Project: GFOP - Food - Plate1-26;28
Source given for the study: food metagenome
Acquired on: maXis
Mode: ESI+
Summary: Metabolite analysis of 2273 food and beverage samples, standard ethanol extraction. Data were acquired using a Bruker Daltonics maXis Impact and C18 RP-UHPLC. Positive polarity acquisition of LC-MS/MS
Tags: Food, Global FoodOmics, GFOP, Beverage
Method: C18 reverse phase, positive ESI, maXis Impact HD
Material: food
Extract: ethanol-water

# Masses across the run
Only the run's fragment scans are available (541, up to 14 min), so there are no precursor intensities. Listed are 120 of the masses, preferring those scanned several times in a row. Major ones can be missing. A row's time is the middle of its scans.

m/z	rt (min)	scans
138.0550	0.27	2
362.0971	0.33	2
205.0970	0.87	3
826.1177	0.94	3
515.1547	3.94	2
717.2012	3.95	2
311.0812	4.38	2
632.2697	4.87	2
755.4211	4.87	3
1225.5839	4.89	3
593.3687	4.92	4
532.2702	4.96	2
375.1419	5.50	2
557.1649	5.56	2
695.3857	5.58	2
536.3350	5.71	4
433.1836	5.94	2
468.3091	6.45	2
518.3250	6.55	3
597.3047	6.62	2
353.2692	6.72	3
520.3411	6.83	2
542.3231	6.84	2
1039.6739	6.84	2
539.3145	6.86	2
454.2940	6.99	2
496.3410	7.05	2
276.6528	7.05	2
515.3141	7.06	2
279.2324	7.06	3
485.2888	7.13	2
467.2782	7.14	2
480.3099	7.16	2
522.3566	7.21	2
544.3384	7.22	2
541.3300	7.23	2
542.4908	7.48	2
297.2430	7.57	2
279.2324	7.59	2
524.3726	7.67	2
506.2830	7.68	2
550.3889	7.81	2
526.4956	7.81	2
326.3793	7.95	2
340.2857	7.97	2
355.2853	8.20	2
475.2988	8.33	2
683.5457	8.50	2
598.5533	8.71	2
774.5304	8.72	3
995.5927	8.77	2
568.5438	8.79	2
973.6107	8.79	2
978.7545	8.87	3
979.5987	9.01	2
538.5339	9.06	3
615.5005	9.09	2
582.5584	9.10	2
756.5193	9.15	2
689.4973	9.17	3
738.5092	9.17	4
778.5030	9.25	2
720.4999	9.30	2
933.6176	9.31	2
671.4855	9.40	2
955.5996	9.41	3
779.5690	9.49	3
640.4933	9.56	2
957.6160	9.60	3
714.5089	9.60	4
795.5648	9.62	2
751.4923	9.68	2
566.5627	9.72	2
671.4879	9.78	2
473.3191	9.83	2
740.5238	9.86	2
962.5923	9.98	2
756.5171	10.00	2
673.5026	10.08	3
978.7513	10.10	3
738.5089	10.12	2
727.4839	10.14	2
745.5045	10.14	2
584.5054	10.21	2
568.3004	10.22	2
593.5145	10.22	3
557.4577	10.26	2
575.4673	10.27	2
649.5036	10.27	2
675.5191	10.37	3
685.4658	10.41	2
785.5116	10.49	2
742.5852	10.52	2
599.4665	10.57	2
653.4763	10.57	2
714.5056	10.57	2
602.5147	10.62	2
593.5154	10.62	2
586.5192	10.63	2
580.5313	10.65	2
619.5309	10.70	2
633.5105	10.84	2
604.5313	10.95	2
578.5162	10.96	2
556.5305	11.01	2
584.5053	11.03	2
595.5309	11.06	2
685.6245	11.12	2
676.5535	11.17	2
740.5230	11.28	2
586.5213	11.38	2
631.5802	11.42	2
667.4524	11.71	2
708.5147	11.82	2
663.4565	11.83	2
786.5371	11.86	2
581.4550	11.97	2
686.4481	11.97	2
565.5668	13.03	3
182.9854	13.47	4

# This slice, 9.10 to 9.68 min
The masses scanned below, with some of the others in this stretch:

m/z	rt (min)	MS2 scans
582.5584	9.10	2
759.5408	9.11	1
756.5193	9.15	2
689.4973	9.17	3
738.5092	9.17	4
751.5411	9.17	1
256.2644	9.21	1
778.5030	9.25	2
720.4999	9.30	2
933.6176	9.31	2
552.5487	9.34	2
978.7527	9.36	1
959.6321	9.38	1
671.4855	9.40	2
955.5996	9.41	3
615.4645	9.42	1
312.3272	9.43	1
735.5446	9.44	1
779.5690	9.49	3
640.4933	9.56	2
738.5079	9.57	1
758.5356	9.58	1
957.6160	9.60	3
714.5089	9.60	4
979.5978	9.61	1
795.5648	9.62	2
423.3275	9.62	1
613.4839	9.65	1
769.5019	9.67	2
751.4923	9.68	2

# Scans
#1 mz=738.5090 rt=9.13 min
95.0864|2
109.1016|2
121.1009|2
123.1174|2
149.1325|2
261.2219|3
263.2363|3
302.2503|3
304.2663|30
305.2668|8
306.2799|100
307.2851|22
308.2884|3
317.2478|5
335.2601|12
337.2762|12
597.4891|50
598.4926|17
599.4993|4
Fragments are those of a phosphatidylethanolamine. Mass fits PE 36:5, C41H72NO8P, as [M+H]+. Only the total of carbons and double bonds is known.
Assigned peaks: 306.2799 C20H36NO+; 317.2478 C21H33O2+; 335.2601 C21H35O3+; 337.2762 C21H37O3+; 597.4891 C39H65O4+

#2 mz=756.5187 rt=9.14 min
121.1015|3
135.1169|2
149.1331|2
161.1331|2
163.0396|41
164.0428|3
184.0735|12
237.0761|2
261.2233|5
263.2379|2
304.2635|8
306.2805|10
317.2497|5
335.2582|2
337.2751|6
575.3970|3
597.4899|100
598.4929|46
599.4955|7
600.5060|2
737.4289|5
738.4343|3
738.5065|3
A weak lead: PE 36:4;O, C41H74NO9P, [M+H]+. Confidence 0.58.
Assigned peaks: 163.0396 C9H7O3+; 184.0735 C5H15NO4P+; 261.2233 C18H29O+; 304.2635 C20H34NO+; 306.2805 C20H36NO+; 317.2497 C21H33O2+; 337.2751 C21H37O3+

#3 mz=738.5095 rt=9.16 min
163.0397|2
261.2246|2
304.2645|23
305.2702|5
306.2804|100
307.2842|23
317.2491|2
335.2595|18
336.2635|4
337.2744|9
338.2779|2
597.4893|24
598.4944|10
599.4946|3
Elutes with scan 2, and the two masses fit one molecule, C41H74NO9P, as [M+H]+ there and [M+H-H2O]+ here. The ion is then C41H73NO8P+.
Assigned peaks: 304.2645 C20H34NO+; 306.2804 C20H36NO+; 335.2595 C21H35O3+; 337.2744 C21H37O3+; 597.4893 C39H65O4+

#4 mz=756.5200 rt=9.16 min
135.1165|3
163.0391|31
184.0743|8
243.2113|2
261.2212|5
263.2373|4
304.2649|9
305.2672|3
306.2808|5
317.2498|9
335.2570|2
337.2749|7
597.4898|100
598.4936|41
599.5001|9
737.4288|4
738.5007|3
Ion formula probably C41H75NO9P+. Confidence 0.61.
Assigned peaks: 163.0391 C9H7O3+; 184.0743 C5H15NO4P+; 261.2212 C18H29O+; 304.2649 C20H34NO+; 306.2808 C20H36NO+; 317.2498 C21H33O2+; 337.2749 C21H37O3+

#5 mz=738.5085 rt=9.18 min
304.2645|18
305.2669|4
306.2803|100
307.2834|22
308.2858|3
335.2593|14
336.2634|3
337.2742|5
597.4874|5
Appears at about the same time as scan 2, and the two masses fit one molecule, C41H74NO9P, as [M+H]+ there and [M+H-H2O]+ here. Going by this scan only: [M+H]+ of C41H72NO8P; a weak lead is CCC=CCC=CCC=CCCCCCCCC(=O)OCC(O)COP(=O)(O)OCCNC(=O)CCCCCCCC=CCC=CCCCCC or something close to it. Confidence 0.51. Likely class: Glycerophospholipids.
Assigned peaks: 304.2645 C20H34NO+; 306.2803 C20H36NO+; 335.2593 C21H35O3+; 337.2742 C21H37O3+

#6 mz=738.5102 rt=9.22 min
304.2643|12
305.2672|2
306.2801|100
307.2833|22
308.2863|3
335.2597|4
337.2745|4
Comes out with scan 2, and the two masses fit one molecule, C41H74NO9P, as [M+H]+ there and [M+H-H2O]+ here. From this scan alone: [M+H]+ of C41H72NO8P; a weak lead is CCC=CCC=CCC=CCCCCCCCC(=O)OCC(O)COP(=O)(O)OCCNC(=O)CCCCCCCC=CCC=CCCCCC or something close to it. Confidence 0.51. Likely class: Glycerophospholipids.
Assigned peaks: 304.2643 C20H34NO+; 306.2801 C20H36NO+; 335.2597 C21H35O3+; 337.2745 C21H37O3+

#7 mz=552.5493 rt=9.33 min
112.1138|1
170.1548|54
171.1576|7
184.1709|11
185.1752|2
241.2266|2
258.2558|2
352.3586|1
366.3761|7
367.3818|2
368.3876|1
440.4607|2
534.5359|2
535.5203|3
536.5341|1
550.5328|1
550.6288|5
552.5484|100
C34H70N3O2+; most likely C34H69N3O2 as [M+H]+. No structure assigned. Confidence 0.79. Likely class: Fatty Acyls.
Assigned peaks: 170.1548 C10H20NO+; 184.1709 C11H22NO+; 366.3761 C24H48NO+; 535.5203 C34H67N2O2+; 552.5484 C34H70N3O2+ (precursor)
Candidates for C34H69N3O2 [M+H]+, with the chance of each: CCCCCCCCCCCCCCCCCCCC(=O)NCCCCNCCCNC(=O)CCCCCC (in silico) (12%); none of these (88%)

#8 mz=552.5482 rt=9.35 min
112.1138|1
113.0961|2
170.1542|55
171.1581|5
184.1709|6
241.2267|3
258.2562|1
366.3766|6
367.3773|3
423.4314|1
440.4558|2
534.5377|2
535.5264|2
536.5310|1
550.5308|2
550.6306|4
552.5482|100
C34H70N3O2+; most likely C34H69N3O2 as [M+H]+. No structure assigned. Confidence 0.80. Likely class: Fatty Acyls.
Assigned peaks: 170.1542 C10H20NO+; 184.1709 C11H22NO+; 241.2267 C14H29N2O+; 552.5482 C34H70N3O2+ (precursor)
Candidates for C34H69N3O2 [M+H]+, with the chance of each: CCCCCCCCCCCCCCCCCCCC(=O)NCCCCNCCCNC(=O)CCCCCC (in silico) (12%); none of these (88%)

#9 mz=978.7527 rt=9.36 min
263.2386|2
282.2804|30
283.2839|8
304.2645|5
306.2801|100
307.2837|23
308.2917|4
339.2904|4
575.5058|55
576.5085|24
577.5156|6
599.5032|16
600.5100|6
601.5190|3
C57H105NO9P+; most likely C57H104NO9P as [M+H]+. No structure assigned. Confidence 0.97. Likely class: Glycerophospholipids.
Assigned peaks: 282.2804 C18H36NO+; 304.2645 C20H34NO+; 306.2801 C20H36NO+; 339.2904 C21H39O3+; 575.5058 C37H67O4+; 599.5032 C39H67O4+; 600.5100 C35H71NO4P+

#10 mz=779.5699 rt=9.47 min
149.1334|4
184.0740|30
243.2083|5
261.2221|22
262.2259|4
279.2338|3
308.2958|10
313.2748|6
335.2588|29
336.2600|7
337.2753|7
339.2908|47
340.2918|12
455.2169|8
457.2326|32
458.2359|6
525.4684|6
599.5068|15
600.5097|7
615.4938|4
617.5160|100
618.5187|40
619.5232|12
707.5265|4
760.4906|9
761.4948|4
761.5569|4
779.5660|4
Losses from the precursor: C6H10O5 to 617.5160, C6H12O6 to 599.5068. No formula scored well. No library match.

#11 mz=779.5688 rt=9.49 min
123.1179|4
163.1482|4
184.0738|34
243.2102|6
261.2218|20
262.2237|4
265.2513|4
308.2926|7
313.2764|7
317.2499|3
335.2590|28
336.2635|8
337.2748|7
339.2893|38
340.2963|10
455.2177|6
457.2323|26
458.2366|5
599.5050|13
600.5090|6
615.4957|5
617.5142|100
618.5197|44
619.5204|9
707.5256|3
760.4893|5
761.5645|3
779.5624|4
Losses from the precursor: C6H10O5 to 617.5142, C6H12O6 to 599.5050. No formula scored well. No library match.

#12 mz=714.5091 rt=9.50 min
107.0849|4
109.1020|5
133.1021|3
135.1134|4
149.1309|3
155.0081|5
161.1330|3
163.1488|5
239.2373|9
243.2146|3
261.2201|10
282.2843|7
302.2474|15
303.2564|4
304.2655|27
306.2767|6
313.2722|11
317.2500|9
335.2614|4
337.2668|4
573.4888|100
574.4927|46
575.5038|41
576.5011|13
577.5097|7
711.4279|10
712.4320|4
Lipid: PE 34:3 (C39H72NO8P, [M+H]+).
Assigned peaks: 109.1020 C8H13+; 163.1488 C12H19+; 239.2373 C16H31O+; 302.2474 C20H32NO+; 304.2655 C20H34NO+; 317.2500 C21H33O2+; 573.4888 C37H65O4+; 575.5038 C37H67O4+; 576.5011 C36H66NO4+

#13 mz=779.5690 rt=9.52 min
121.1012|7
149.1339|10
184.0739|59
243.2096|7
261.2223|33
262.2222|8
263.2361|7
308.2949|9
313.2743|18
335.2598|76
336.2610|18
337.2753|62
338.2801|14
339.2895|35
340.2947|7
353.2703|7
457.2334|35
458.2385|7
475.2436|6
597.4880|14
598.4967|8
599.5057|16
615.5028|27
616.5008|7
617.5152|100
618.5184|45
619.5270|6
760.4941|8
Losses from the precursor: C6H10O5 to 617.5152, C6H12O6 to 599.5057. By mass alone: 121.1012 C9H13+. No formula scored well. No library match.

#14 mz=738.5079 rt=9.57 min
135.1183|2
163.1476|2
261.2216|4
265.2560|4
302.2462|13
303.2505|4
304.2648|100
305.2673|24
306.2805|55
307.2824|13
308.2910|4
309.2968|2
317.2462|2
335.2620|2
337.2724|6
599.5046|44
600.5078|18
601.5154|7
[M+H]+ of C41H72NO8P; a weak lead is LNAPE 36:5|LNAPE 18:2/N-18:3, CCC=CCC=CCC=CCCCCCCCC(=O)NCCOP(=O)(O)OCC(O)COC(=O)CCCCCCCC=CCC=CCCCCC or something close to it. Confidence 0.62. Likely class: Glycerophospholipids.
Assigned peaks: 304.2648 C20H34NO+; 306.2805 C20H36NO+; 599.5046 C39H67O4+

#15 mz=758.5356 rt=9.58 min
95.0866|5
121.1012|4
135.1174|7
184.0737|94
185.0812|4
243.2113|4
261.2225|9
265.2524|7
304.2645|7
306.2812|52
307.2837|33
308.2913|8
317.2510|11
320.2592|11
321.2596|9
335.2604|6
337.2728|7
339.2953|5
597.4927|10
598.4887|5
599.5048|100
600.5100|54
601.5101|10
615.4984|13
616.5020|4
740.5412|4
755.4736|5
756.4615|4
Ion formula probably C41H77NO9P+. Confidence 0.80.
Assigned peaks: 95.0866 C7H11+; 121.1012 C9H13+; 135.1174 C10H15+; 184.0737 C5H15NO4P+; 185.0812 C9H13O4+; 261.2225 C18H29O+; 265.2524 C18H33O+; 304.2645 C20H34NO+; 306.2812 C20H36NO+; 320.2592 C20H34NO2+; 321.2596 C24H33+; 335.2604 C21H35O3+; 337.2728 C21H37O3+; 597.4927 C39H65O4+; 599.5048 C39H67O4+; 600.5100 C35H71NO4P+; 615.4984 C39H67O5+

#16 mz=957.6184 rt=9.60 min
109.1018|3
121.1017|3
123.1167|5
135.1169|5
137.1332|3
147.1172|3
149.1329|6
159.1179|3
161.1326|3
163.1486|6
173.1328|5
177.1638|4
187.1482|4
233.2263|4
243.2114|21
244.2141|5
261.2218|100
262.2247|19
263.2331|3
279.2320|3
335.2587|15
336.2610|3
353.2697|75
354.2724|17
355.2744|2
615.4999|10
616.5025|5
By mass alone: 163.1486 C12H19+, 149.1329 C11H17+. No formula scored well. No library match.

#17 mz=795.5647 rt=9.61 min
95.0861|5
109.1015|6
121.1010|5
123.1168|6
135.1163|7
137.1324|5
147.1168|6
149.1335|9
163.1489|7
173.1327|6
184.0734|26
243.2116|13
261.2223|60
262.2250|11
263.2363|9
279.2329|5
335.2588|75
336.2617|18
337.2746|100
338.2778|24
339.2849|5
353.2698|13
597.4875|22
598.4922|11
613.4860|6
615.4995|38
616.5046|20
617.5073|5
Losses from the precursor: C6H12O6 to 615.4995. By mass alone: 173.1327 C13H17+, 163.1489 C12H19+, 149.1335 C11H17+, 147.1168 C11H15+, 135.1163 C10H15+, 123.1168 C9H15+, 121.1010 C9H13+, 109.1015 C8H13+, 95.0861 C7H11+. No formula scored well. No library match.

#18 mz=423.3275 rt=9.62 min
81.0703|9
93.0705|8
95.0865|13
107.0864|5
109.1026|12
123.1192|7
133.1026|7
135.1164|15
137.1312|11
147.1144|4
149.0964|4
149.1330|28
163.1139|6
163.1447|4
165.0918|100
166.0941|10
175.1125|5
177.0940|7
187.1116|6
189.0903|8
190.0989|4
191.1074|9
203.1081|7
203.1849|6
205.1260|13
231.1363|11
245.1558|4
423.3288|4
Ion formula C29H43O2+; adduct and structure open. Confidence 1.00. Likely class: Prenol lipids.
Assigned peaks: 81.0703 C6H9+; 93.0705 C7H9+; 95.0865 C7H11+; 107.0864 C8H11+; 135.1164 C10H15+; 149.0964 C10H13O+; 149.1330 C11H17+; 165.0918 C10H13O2+; 175.1125 C12H15O+; 187.1116 C13H15O+; 191.1074 C12H15O2+; 203.1081 C13H15O2+; 423.3288 C29H43O2+ (precursor)

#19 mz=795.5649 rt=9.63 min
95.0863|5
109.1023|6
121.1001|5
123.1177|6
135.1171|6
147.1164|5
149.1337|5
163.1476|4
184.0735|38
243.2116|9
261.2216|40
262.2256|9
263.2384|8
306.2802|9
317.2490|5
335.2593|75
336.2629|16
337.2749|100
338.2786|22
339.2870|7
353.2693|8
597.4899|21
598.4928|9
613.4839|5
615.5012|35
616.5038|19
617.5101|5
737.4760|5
Losses from the precursor: C6H12O6 to 615.5012. By mass alone: 149.1337 C11H17+, 147.1164 C11H15+, 135.1171 C10H15+, 123.1177 C9H15+, 109.1023 C8H13+. No formula scored well. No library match.

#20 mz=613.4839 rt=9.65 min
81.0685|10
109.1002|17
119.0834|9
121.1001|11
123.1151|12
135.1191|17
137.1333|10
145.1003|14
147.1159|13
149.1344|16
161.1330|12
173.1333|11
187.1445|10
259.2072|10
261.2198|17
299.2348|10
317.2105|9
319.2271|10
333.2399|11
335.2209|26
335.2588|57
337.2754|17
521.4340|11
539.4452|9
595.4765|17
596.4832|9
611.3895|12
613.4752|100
By mass alone: 173.1333 C13H17+, 161.1330 C12H17+, 137.1333 C10H17+. No formula scored well. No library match.

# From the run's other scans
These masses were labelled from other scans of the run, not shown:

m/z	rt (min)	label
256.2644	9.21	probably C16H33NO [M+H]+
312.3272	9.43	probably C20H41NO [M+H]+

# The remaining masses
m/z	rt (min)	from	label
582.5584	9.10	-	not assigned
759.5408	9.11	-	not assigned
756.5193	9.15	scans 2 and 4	tentatively PE 36:4;O, C41H74NO9P [M+H]+
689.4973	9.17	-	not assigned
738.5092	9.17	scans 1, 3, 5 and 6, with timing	PE 36:5, C41H72NO8P [M+H]+, though it may just be [M+H-H2O]+ of the molecule that gives 756.5193 (tentatively PE 36:4;O)
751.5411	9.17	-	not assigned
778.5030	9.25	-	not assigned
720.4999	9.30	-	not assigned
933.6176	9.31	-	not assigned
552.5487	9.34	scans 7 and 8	probably C34H69N3O2 [M+H]+
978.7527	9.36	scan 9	probably C57H104NO9P [M+H]+
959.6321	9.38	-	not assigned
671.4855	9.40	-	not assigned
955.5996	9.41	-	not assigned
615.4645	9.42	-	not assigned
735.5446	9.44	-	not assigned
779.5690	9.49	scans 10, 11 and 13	not assigned
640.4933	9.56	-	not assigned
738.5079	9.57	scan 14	tentatively LNAPE 36:5|LNAPE 18:2/N-18:3 or an isomer, C41H72NO8P [M+H]+
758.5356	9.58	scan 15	tentatively C41H77NO9P+
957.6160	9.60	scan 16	not assigned
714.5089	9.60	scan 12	PE 34:3, C39H72NO8P [M+H]+
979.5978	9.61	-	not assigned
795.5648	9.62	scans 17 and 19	not assigned
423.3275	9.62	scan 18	C29H43O2+
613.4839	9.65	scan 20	not assigned
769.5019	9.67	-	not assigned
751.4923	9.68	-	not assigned